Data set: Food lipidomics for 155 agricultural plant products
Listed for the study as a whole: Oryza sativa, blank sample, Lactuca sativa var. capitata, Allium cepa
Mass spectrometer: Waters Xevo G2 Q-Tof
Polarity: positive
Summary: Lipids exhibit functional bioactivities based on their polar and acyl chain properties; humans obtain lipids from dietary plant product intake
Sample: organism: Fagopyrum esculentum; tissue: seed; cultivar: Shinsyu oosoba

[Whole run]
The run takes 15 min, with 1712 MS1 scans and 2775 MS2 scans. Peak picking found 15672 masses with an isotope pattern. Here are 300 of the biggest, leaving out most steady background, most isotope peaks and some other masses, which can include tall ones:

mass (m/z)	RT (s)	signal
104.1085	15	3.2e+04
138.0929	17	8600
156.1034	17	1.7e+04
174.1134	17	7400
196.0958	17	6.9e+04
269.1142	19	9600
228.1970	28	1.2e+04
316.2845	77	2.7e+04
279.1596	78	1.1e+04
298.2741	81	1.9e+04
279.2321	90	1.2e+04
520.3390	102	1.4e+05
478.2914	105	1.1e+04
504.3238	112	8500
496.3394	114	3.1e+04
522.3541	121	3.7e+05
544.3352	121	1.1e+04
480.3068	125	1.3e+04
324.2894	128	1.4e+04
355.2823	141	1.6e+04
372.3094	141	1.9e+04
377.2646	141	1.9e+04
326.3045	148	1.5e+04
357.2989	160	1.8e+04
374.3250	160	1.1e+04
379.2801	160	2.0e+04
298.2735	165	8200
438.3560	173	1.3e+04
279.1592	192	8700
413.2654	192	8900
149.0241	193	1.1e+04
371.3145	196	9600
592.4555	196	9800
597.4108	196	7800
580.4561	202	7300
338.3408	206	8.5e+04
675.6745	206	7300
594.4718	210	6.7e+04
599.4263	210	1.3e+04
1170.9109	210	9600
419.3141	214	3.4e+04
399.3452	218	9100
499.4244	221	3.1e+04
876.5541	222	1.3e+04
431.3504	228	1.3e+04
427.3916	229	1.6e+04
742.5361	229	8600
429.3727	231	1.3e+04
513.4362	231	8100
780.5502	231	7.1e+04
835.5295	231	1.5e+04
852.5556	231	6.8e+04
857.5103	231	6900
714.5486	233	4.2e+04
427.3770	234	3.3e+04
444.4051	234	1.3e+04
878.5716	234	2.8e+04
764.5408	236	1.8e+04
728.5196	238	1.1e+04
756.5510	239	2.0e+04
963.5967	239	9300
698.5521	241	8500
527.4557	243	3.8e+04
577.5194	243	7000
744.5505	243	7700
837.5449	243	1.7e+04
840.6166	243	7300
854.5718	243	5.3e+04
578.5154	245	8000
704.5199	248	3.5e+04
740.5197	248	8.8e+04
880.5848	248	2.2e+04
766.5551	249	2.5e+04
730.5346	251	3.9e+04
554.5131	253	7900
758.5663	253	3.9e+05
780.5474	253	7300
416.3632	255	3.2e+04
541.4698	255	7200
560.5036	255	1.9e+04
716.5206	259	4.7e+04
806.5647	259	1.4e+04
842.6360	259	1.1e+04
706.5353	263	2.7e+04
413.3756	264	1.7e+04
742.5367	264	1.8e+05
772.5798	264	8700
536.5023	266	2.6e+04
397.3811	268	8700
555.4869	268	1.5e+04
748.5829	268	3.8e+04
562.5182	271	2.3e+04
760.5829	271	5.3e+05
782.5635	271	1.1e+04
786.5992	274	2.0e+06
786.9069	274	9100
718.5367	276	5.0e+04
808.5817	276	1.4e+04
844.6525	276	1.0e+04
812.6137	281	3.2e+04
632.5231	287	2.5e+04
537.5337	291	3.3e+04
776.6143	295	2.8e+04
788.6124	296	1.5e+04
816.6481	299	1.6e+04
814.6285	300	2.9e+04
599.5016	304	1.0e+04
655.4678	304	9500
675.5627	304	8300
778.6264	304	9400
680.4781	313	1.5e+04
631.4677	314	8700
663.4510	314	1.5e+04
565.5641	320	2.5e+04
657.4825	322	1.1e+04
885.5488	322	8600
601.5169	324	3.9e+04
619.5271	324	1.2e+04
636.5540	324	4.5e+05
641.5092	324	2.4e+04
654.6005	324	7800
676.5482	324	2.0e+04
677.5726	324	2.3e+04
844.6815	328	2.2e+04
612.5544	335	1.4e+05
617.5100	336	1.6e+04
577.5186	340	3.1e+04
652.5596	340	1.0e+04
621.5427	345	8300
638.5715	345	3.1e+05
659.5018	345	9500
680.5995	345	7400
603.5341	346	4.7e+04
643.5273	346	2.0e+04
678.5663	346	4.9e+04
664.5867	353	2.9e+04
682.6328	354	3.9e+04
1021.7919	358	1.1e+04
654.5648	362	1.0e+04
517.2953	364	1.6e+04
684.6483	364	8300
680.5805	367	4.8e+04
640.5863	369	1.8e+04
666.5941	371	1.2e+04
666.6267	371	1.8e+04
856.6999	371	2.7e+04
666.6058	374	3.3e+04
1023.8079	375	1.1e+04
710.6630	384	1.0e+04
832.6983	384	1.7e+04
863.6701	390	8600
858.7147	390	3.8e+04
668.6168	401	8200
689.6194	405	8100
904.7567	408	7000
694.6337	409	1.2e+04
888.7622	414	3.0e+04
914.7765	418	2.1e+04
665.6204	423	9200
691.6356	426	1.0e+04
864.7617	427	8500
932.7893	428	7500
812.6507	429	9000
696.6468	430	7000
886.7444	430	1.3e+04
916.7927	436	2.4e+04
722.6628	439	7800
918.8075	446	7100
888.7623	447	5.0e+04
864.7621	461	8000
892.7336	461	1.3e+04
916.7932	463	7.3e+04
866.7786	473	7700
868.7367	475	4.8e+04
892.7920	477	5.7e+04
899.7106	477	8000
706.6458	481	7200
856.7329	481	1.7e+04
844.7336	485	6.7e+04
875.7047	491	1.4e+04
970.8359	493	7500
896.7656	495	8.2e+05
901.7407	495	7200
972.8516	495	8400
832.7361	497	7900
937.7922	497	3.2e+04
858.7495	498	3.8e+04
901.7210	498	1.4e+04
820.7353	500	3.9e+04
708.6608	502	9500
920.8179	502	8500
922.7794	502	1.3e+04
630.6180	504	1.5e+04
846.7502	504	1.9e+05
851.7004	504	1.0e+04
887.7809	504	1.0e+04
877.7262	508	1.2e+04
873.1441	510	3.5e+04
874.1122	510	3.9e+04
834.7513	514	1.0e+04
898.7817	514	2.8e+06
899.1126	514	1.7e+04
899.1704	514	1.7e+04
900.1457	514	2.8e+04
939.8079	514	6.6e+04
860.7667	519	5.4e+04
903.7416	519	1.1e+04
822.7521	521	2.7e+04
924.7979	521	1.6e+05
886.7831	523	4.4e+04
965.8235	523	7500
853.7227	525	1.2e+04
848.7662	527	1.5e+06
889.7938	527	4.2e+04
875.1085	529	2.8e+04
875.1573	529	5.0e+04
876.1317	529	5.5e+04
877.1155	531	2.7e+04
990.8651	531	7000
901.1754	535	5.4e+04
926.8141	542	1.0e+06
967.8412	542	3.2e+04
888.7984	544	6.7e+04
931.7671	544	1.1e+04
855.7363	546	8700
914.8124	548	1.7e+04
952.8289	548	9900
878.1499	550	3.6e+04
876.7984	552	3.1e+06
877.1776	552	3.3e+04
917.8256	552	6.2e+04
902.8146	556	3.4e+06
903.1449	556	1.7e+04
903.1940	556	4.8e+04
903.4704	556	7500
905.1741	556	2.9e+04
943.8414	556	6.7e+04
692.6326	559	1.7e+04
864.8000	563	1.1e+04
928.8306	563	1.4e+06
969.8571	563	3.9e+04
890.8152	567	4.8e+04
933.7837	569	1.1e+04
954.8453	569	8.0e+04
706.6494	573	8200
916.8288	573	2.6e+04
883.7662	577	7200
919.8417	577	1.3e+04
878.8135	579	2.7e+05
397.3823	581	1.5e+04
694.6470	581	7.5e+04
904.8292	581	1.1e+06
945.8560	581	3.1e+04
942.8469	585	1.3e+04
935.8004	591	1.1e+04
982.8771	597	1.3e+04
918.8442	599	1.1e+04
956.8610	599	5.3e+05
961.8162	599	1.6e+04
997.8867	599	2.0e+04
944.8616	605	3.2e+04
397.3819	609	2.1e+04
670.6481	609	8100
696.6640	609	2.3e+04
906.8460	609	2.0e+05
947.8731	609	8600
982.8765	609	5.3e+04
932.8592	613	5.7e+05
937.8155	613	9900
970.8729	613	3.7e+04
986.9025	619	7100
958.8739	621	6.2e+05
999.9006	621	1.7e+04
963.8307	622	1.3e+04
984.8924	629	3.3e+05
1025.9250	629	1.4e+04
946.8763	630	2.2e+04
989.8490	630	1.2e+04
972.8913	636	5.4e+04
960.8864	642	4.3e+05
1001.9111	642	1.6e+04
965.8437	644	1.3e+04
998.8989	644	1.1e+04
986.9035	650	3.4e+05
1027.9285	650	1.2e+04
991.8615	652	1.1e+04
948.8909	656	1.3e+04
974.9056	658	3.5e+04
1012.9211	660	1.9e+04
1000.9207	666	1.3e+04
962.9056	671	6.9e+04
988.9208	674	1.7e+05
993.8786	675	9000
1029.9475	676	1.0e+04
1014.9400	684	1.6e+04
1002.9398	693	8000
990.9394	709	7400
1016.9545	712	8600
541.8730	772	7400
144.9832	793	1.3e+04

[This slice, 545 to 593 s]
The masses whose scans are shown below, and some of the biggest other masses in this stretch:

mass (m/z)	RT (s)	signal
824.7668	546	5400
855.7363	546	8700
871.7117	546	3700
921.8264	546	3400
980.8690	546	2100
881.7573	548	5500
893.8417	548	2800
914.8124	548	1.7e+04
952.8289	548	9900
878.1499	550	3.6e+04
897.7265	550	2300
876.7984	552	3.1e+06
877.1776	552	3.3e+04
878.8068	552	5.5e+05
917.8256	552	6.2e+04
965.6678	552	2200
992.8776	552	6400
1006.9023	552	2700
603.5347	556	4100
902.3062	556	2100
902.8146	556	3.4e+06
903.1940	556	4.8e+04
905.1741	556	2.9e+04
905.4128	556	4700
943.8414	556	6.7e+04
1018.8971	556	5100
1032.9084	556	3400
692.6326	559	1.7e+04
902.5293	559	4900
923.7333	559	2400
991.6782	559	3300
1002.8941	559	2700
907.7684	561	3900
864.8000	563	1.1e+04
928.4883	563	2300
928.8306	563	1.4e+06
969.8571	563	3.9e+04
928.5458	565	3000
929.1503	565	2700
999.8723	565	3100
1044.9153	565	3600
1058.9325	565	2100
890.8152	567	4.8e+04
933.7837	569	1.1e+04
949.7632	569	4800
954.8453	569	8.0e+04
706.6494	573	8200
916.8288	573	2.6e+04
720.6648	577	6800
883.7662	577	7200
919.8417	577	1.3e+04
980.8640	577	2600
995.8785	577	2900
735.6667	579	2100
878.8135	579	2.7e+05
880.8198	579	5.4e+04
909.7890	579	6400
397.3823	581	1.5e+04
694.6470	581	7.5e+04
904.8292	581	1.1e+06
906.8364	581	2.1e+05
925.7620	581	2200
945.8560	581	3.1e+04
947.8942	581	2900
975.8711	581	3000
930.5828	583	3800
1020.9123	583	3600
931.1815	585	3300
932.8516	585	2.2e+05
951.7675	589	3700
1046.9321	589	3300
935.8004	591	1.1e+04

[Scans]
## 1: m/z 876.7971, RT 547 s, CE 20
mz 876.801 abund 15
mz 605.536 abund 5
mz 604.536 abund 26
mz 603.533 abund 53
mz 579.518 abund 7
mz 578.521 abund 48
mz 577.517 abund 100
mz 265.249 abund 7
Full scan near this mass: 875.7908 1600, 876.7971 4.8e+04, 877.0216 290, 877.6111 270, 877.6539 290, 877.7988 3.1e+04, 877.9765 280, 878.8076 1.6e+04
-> [M+NH4]+ of TG 52:2, C55H102O6 (rule-based lipid annotation). Sum composition; the individual chains are not resolved.
Annotated peaks: 577.517 C37H69O4+; 603.533 C39H71O4+; 876.801 C55H106NO6+ precursor

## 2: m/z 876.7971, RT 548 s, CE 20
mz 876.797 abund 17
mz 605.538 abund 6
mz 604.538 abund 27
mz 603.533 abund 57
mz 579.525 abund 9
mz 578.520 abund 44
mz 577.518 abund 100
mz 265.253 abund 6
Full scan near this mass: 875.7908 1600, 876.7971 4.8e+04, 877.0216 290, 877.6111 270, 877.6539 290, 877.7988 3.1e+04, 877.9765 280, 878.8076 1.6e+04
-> [M+NH4]+ of TG 52:2, C55H102O6 (rule-based lipid annotation).
Annotated peaks: 265.253 C18H33O+; 577.518 C37H69O4+; 603.533 C39H71O4+; 876.797 C55H106NO6+ precursor

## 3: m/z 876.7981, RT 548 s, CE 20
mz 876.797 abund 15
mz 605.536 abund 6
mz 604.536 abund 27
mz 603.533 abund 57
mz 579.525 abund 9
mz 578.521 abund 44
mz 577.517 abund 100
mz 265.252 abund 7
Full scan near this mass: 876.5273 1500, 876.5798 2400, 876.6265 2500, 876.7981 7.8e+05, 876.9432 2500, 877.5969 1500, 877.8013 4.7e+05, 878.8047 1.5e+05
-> Lipid: TG 52:2 (C55H102O6, [M+NH4]+). Only the total of carbons and double bonds is known.
Annotated peaks: 265.252 C18H33O+; 577.517 C37H69O4+; 603.533 C39H71O4+; 876.797 C55H106NO6+ precursor

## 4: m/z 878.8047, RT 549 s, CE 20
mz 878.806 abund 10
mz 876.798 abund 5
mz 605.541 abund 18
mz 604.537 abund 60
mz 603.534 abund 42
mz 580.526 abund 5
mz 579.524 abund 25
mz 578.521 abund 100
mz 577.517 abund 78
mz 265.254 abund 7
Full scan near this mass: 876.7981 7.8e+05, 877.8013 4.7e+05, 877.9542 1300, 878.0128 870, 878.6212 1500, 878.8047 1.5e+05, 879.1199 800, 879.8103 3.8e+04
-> Ion formula C55H106NO6+; adduct and structure open. What was isolated is the M+2 isotope of that ion.

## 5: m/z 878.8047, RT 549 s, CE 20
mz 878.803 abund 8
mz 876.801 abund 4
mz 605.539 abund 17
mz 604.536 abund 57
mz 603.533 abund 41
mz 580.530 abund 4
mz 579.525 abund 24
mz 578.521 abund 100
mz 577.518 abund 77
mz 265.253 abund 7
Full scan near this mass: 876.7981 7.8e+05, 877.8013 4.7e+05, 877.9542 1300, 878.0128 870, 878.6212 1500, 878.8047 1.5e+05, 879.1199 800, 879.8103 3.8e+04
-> Ion formula C55H106NO6+; adduct and structure open. What was isolated is the M+2 isotope of that ion.

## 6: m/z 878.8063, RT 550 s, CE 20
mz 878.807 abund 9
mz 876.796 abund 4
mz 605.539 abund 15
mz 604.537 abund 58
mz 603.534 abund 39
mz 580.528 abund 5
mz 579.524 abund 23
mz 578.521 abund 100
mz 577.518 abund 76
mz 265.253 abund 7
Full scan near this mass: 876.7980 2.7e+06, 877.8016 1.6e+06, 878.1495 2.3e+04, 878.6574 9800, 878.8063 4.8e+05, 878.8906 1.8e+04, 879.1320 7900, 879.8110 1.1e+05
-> Ion formula C55H106NO6+; adduct and structure open. What was isolated is the M+2 isotope of that ion.

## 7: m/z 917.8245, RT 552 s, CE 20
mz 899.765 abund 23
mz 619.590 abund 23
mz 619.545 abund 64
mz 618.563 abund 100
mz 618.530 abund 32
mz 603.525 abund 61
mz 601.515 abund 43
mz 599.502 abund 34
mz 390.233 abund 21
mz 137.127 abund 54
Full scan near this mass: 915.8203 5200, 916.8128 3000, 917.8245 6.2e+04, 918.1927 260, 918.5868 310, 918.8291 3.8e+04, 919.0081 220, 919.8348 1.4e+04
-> Ion formula C57H109N2O6+; adduct and structure open. Another ion of the same compound would help confirm this.
Annotated peaks: 599.502 C34H67N2O6+; 603.525 C38H69NO4+•; 618.530 C38H70N2O4+•; 618.563 C36H76NO6+

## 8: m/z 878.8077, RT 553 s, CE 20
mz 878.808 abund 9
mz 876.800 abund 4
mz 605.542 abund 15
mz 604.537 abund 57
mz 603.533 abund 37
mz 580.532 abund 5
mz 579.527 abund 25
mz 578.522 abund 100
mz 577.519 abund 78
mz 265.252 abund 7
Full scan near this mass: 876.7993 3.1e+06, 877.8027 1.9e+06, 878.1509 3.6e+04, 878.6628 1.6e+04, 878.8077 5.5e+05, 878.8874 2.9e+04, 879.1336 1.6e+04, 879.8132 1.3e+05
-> Tentative composition C55H106NO6+. What was isolated is the M+2 isotope of that ion.

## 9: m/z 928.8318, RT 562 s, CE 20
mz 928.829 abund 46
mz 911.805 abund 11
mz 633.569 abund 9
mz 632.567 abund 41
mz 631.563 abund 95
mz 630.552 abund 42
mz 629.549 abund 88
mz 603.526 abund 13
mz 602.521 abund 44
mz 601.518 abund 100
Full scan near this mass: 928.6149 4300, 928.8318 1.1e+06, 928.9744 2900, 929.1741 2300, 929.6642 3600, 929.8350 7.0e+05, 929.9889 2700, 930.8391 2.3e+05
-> Lipid: TG 56:4 (C59H106O6, [M+NH4]+). Sum composition; the individual chains are not resolved.
Annotated peaks: 601.518 C39H69O4+; 629.549 C41H73O4+; 631.563 C41H75O4+; 911.805 C59H107O6+; 928.829 C59H110NO6+ precursor

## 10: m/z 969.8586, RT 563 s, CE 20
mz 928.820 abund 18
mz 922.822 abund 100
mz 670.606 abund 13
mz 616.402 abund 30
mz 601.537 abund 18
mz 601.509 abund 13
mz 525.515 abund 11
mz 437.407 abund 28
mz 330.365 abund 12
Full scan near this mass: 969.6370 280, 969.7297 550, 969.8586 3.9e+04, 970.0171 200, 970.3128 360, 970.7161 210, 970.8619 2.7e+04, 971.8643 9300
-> Ion formula C61H113N2O6+; adduct and structure open. Another ion of the same compound would help confirm this.
Annotated peaks: 601.509 C38H67NO4+•; 601.537 C36H73O6+; 922.822 C60H108NO5+; 928.820 C58H108N2O6+•

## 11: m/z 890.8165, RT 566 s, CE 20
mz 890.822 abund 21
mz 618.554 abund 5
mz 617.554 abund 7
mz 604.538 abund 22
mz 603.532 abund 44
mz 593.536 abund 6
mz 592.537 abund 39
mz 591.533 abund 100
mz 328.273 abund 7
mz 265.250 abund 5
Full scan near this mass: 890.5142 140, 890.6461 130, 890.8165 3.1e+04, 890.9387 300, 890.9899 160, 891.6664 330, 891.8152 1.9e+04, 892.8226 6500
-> Lipid: TG 53:2 (C56H104O6, [M+NH4]+).
Annotated peaks: 591.533 C38H71O4+; 603.532 C39H71O4+; 617.554 C40H73O4+; 890.822 C56H108NO6+ precursor

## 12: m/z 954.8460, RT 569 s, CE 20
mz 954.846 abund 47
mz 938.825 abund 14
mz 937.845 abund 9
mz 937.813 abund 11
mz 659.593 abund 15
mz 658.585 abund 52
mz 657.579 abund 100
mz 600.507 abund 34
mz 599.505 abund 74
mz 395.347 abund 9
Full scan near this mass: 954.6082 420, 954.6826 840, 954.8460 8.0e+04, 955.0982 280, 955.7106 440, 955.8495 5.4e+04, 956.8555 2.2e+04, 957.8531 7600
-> Lipid: TG 58:5 (C61H108O6, [M+NH4]+).
Annotated peaks: 599.505 C39H67O4+; 657.579 C43H77O4+; 938.825 C61H110O6+•; 954.846 C61H112NO6+ precursor

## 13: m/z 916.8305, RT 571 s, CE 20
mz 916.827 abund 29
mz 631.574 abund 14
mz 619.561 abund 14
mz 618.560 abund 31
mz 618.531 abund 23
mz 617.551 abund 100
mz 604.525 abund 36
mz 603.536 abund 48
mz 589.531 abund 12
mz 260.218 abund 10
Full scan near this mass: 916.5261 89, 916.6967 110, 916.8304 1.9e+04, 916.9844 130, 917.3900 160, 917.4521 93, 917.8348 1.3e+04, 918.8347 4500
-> [M+NH4]+ of TG 55:3, C58H106O6 (rule-based lipid annotation).
Annotated peaks: 603.536 C39H71O4+; 617.551 C40H73O4+; 618.560 C40H74O4+•; 916.827 C58H110NO6+ precursor

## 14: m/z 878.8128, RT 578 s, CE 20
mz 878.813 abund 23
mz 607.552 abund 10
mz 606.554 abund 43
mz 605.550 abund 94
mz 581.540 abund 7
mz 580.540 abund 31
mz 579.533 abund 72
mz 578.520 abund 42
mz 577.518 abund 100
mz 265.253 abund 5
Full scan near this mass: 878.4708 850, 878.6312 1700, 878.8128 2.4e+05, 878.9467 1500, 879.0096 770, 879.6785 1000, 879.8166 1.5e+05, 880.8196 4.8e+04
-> triacylglycerol; TG 52:1; C55H104O6; [M+NH4]+. Sum composition; the individual chains are not resolved.
Annotated peaks: 265.253 C18H33O+; 577.518 C37H69O4+; 579.533 C37H71O4+; 605.550 C39H73O4+; 878.813 C55H108NO6+ precursor

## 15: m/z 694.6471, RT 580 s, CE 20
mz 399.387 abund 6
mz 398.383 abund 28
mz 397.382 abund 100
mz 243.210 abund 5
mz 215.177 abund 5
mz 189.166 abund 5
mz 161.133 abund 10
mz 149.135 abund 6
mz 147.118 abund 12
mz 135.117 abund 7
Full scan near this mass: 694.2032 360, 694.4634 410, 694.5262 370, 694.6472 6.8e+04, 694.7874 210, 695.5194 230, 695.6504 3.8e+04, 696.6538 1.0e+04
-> Tentatively SE 29:1/18:2, CCCCCC=CCC=CCCCCCCCC(=O)OC1CCC2(C)C(=CCC3C2CCC2(C)C(C(C)CCC(CC)C(C)C)CCC32)C1 or a related isomer (C47H80O2, [M+NH4]+). Likely class: Steroids and steroid derivatives. This scan alone may not settle the call.
Annotated peaks: 135.117 C10H15+; 147.118 C11H15+; 161.133 C12H17+; 243.210 C18H27+; 397.382 C29H49+

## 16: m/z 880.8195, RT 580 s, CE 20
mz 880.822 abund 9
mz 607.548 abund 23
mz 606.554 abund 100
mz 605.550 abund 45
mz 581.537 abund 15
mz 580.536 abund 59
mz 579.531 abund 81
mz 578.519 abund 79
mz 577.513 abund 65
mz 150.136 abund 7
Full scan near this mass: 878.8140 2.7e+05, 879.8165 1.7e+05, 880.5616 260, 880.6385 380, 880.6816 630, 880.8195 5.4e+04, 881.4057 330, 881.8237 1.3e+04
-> Ion formula C55H108NO6+; adduct and structure open. What was isolated is the M+2 isotope of that ion.

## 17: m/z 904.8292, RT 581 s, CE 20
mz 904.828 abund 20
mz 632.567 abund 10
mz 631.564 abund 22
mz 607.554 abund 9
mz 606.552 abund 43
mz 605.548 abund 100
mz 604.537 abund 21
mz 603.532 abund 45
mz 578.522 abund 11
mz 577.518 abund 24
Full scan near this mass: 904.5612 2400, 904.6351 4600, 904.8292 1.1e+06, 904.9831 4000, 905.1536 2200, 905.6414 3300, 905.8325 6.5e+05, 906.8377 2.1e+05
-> [M+NH4]+ of TG 54:2, C57H106O6 (rule-based lipid annotation).
Annotated peaks: 577.518 C37H69O4+; 603.532 C39H71O4+; 605.548 C39H73O4+; 631.564 C41H75O4+; 904.828 C57H110NO6+ precursor

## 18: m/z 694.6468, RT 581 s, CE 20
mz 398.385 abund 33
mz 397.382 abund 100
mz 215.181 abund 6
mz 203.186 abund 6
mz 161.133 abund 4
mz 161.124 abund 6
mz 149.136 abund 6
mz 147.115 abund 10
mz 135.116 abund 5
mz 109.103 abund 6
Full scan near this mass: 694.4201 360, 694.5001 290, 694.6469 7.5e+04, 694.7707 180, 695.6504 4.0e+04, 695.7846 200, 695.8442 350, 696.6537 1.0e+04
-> Tentatively SE 29:1/18:2, CCCCCC=CCC=CCCCCCCCC(=O)OC1CCC2(C)C(=CCC3C2CCC2(C)C(C(C)CCC(CC)C(C)C)CCC32)C1 or a related isomer (C47H80O2, [M+NH4]+). Likely class: Steroids and steroid derivatives. This scan alone may not settle the call.
Annotated peaks: 135.116 C10H15+; 161.133 C12H17+; 215.181 C16H23+; 397.382 C29H49+

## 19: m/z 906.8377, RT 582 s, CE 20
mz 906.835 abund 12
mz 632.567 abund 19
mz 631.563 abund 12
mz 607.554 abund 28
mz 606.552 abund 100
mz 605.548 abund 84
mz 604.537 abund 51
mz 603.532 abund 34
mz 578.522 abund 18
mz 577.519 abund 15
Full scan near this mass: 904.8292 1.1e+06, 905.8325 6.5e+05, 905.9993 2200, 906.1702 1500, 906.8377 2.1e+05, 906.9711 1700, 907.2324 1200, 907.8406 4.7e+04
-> Ion formula C57H110NO6+; adduct and structure open. What was isolated is the M+2 isotope of that ion.

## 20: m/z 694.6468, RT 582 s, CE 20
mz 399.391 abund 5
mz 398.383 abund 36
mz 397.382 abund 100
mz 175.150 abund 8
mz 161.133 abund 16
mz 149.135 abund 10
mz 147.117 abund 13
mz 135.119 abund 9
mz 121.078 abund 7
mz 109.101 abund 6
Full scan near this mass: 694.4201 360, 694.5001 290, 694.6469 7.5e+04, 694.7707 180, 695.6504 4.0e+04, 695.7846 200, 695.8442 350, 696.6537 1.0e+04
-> Tentatively SE 29:1/18:2, CCCCCC=CCC=CCCCCCCCC(=O)OC1CCC2(C)C(=CCC3C2CCC2(C)C(C(C)CCC(CC)C(C)C)CCC32)C1 or a related isomer (C47H80O2, [M+NH4]+). Likely class: Steroids and steroid derivatives. This scan alone may not settle the call.
Annotated peaks: 109.101 C8H13+; 147.117 C11H15+; 161.133 C12H17+; 397.382 C29H49+
Possible structures for C47H80O2 [M+NH4]+ (probability): SE 29:1/18:2, CCCCCC=CCC=CCCCCCCCC(=O)OC1CCC2(C)C(=CCC3C2CCC2(C)C(C(C)CCC(CC)C(C)C)CCC32)C1, p=0.19; CCCCCCC=CC=CCCCCCCCC(=O)OC1CCC2(C)C(=CCC3C2CCC2(C)C(C(C)CCC(CC)C(C)C)CCC32)C1, p=0.11; CC=C(CCC(C)C1CCC2C3CC=C4CC(OC(=O)CCCCCCCC=CCCCCCCCC)CCC4(C)C3CCC12C)C(C)C, p=0.08; CCCCCCCCCC=CCCCCCCCC(=O)OC1CCC2(C)C(=CCC3C2CCC2(C)C(C(C)C=CC(C)C(C)C)CCC32)C1, p=0.06; other, p=0.56

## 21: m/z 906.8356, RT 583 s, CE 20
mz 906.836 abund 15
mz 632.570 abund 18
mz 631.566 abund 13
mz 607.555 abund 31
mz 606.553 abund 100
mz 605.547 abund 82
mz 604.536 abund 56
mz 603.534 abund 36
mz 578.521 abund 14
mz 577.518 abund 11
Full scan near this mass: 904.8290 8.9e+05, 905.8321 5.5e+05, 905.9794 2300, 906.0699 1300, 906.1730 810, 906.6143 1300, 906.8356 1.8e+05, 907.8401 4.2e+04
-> Ion formula C57H110NO6+; adduct and structure open. What was isolated is the M+2 isotope of that ion.

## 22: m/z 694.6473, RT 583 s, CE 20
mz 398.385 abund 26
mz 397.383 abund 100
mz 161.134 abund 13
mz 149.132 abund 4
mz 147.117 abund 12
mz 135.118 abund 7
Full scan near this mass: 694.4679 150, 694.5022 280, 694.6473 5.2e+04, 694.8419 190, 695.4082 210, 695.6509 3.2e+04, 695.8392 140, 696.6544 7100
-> Tentatively SE 29:1/18:2, CCCCCC=CCC=CCCCCCCCC(=O)OC1CCC2(C)C(=CCC3C2CCC2(C)C(C(C)CCC(CC)C(C)C)CCC32)C1 or a related isomer (C47H80O2, [M+NH4]+). Likely class: Steroids and steroid derivatives. This scan alone may not settle the call.
Annotated peaks: 147.117 C11H15+; 149.132 C11H17+; 397.383 C29H49+

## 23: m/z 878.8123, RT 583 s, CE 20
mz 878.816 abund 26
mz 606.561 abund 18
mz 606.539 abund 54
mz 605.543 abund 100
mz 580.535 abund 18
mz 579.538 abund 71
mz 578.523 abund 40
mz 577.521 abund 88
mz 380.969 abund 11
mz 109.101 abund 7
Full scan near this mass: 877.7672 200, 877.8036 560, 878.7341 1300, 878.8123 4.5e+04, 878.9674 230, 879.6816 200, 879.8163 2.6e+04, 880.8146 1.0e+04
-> Ion formula C55H108NO6+; adduct and structure open. This scan alone may not settle the call.

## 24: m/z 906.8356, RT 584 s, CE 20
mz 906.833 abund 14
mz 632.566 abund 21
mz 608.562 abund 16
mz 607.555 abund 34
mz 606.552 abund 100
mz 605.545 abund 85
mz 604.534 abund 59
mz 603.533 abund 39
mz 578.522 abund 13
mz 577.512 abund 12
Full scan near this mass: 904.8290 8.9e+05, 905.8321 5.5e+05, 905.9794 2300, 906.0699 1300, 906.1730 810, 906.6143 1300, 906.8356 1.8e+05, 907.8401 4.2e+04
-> Ion formula C57H110NO6+; adduct and structure open. What was isolated is the M+2 isotope of that ion.

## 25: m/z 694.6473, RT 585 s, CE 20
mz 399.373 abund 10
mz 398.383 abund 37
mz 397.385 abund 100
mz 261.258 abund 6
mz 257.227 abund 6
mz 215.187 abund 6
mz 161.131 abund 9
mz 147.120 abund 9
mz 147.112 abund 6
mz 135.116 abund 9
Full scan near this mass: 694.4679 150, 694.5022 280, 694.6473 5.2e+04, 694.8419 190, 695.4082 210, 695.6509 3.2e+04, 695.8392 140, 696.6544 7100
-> Tentatively SE 29:1/18:2, CCCCCC=CCC=CCCCCCCCC(=O)OC1CCC2(C)C(=CCC3C2CCC2(C)C(C(C)CCC(CC)C(C)C)CCC32)C1 or a related isomer (C47H80O2, [M+NH4]+). Likely class: Steroids and steroid derivatives.
Annotated peaks: 135.116 C10H15+; 257.227 C19H29+; 261.258 C19H33+; 397.385 C29H49+

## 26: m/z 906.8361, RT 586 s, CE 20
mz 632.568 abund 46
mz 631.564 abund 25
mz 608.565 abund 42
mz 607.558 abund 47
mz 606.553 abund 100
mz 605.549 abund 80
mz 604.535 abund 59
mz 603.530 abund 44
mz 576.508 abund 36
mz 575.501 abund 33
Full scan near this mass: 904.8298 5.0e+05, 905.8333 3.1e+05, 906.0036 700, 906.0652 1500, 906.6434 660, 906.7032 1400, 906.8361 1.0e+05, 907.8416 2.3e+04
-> Ion formula C57H110NO6+; adduct and structure open. What was isolated is the M+2 isotope of that ion.

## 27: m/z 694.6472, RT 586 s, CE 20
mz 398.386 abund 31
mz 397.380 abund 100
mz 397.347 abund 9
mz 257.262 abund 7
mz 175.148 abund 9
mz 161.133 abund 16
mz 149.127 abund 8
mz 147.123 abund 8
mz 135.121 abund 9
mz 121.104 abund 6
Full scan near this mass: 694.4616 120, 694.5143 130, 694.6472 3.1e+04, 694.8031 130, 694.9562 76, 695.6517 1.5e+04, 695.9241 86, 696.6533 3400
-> Ion formula C47H84NO2+; adduct and structure open. This scan alone may not settle the call.

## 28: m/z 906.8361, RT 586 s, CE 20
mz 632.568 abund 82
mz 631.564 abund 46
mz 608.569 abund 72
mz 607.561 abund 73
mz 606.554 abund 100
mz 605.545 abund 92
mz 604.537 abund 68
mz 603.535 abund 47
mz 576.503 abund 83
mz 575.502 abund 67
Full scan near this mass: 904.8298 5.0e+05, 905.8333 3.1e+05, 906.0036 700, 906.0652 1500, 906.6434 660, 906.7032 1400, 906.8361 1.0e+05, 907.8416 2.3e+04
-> Ion formula C57H110NO6+; adduct and structure open. What was isolated is the M+2 isotope of that ion.

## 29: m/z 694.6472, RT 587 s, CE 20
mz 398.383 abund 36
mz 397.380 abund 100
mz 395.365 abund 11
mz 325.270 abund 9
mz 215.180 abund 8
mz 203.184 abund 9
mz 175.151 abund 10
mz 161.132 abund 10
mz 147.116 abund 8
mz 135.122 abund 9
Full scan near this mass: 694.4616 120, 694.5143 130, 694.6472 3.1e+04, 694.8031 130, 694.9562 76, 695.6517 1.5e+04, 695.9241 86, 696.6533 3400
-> Ion formula C47H84NO2+; adduct and structure open. This scan alone may not settle the call.

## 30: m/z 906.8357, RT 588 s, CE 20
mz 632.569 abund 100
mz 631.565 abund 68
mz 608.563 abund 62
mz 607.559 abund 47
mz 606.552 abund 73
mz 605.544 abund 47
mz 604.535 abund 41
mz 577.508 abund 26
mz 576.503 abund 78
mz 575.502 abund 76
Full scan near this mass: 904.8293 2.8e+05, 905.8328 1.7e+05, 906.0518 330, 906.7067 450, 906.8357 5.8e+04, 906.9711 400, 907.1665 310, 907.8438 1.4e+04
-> Tentative composition C57H110NO6+. What was isolated is the M+2 isotope of that ion.

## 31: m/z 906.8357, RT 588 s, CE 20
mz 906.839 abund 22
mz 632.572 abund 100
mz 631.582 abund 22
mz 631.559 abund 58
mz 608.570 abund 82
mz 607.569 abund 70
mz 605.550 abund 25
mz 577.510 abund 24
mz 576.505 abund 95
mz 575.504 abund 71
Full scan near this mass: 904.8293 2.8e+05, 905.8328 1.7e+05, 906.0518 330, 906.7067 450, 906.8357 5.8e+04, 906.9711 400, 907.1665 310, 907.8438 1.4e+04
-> Ion formula C57H110NO6+; adduct and structure open. What was isolated is the M+2 isotope of that ion.

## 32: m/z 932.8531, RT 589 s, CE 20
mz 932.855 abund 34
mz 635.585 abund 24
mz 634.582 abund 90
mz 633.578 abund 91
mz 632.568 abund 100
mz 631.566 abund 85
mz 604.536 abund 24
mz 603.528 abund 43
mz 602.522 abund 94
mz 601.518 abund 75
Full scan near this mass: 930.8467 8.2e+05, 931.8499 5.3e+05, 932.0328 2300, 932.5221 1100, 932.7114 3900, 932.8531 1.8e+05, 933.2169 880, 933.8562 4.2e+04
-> Ion formula C59H112NO6+; adduct and structure open. What was isolated is the M+2 isotope of that ion.

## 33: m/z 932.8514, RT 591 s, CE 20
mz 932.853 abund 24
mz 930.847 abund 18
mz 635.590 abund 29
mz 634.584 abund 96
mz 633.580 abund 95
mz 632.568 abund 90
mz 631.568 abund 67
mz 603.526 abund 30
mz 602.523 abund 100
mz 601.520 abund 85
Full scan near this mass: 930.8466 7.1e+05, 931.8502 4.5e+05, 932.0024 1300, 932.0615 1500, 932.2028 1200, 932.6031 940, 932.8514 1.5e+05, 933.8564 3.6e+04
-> Ion formula C59H112NO6+; adduct and structure open. What was isolated is the M+2 isotope of that ion.

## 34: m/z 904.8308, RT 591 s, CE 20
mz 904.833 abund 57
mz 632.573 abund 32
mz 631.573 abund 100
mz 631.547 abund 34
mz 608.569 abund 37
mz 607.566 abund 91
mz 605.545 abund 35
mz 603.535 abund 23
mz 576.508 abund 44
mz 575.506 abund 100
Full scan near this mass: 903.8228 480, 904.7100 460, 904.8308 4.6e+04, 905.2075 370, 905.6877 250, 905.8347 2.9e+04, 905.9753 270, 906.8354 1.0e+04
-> Ion formula C57H110NO6+; adduct and structure open. Likely class: Glycerolipids. This scan alone may not settle the call.
Annotated peaks: 575.506 C37H67O4+; 603.535 C39H71O4+; 607.566 C39H75O4+; 904.833 C57H110NO6+ precursor

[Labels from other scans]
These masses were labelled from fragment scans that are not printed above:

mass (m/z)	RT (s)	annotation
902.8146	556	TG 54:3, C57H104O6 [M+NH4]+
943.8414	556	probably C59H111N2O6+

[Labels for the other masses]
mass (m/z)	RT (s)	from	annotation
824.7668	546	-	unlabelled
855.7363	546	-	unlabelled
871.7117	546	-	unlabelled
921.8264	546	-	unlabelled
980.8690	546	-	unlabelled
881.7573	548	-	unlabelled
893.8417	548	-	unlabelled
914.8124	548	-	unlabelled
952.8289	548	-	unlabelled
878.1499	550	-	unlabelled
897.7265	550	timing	probably [M+K]+ of the molecule that gives 876.7984 (TG 52:2)
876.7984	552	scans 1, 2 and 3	TG 52:2, C55H102O6 [M+NH4]+
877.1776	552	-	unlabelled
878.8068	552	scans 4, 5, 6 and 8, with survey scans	probably an isotope peak of 876.7984
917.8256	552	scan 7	probably C57H109N2O6+
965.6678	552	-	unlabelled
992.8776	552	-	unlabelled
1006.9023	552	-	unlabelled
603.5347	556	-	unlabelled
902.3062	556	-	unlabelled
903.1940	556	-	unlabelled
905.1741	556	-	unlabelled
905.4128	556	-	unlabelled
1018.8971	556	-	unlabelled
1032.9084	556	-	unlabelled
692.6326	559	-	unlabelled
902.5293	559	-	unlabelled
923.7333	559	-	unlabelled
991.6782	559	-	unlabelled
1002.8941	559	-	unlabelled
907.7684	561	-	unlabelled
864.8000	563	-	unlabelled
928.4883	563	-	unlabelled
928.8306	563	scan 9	TG 56:4, C59H106O6 [M+NH4]+
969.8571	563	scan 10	probably C61H113N2O6+
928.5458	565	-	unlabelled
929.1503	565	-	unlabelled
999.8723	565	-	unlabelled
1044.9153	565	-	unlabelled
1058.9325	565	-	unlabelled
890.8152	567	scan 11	TG 53:2, C56H104O6 [M+NH4]+
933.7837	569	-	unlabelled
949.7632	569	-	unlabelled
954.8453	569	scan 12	TG 58:5, C61H108O6 [M+NH4]+
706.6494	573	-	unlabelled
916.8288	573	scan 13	TG 55:3, C58H106O6 [M+NH4]+
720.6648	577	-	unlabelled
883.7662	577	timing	probably [M+Na]+ of the molecule that gives 878.8135 (TG 52:1)
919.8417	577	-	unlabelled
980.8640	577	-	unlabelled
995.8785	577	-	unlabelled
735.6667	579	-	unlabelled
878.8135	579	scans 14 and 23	TG 52:1, C55H104O6 [M+NH4]+
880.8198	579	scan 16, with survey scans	probably an isotope peak of 878.8135
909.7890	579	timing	probably [M+Na]+ of the molecule that gives 904.8292 (TG 54:2)
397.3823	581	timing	probably an in-source fragment of the molecule that gives 694.6470 (tentatively SE 29:1/18:2 or an isomer)
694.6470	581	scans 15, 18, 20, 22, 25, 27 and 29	tentatively SE 29:1/18:2 or an isomer, C47H80O2 [M+NH4]+
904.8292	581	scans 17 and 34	TG 54:2, C57H106O6 [M+NH4]+
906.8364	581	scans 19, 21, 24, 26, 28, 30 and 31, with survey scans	probably an isotope peak of 904.8292
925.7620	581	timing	probably [M+K]+ of the molecule that gives 904.8292 (TG 54:2)
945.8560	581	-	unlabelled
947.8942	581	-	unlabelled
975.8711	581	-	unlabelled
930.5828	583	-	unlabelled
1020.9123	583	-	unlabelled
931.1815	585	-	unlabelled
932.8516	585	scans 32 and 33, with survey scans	probably an isotope peak of 930.8456
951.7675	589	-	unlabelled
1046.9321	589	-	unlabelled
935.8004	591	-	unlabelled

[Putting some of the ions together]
- At 552 s, 2 masses probably come from one molecule, TG 52:2 (C55H102O6): 876.7984 [M+NH4]+ and 897.7265 [M+K]+.
- At 579 s, 2 masses probably come from one molecule, TG 52:1 (C55H104O6): 878.8135 [M+NH4]+ and 883.7662 [M+Na]+.
- At 581 s, 3 masses probably come from one molecule, TG 54:2 (C57H106O6): 904.8292 [M+NH4]+, 909.7890 [M+Na]+ and 925.7620 [M+K]+.
- At 581 s, 2 masses probably come from one molecule, tentatively SE 29:1/18:2 or an isomer (C47H80O2): 694.6470 [M+NH4]+ and 397.3823 fragment.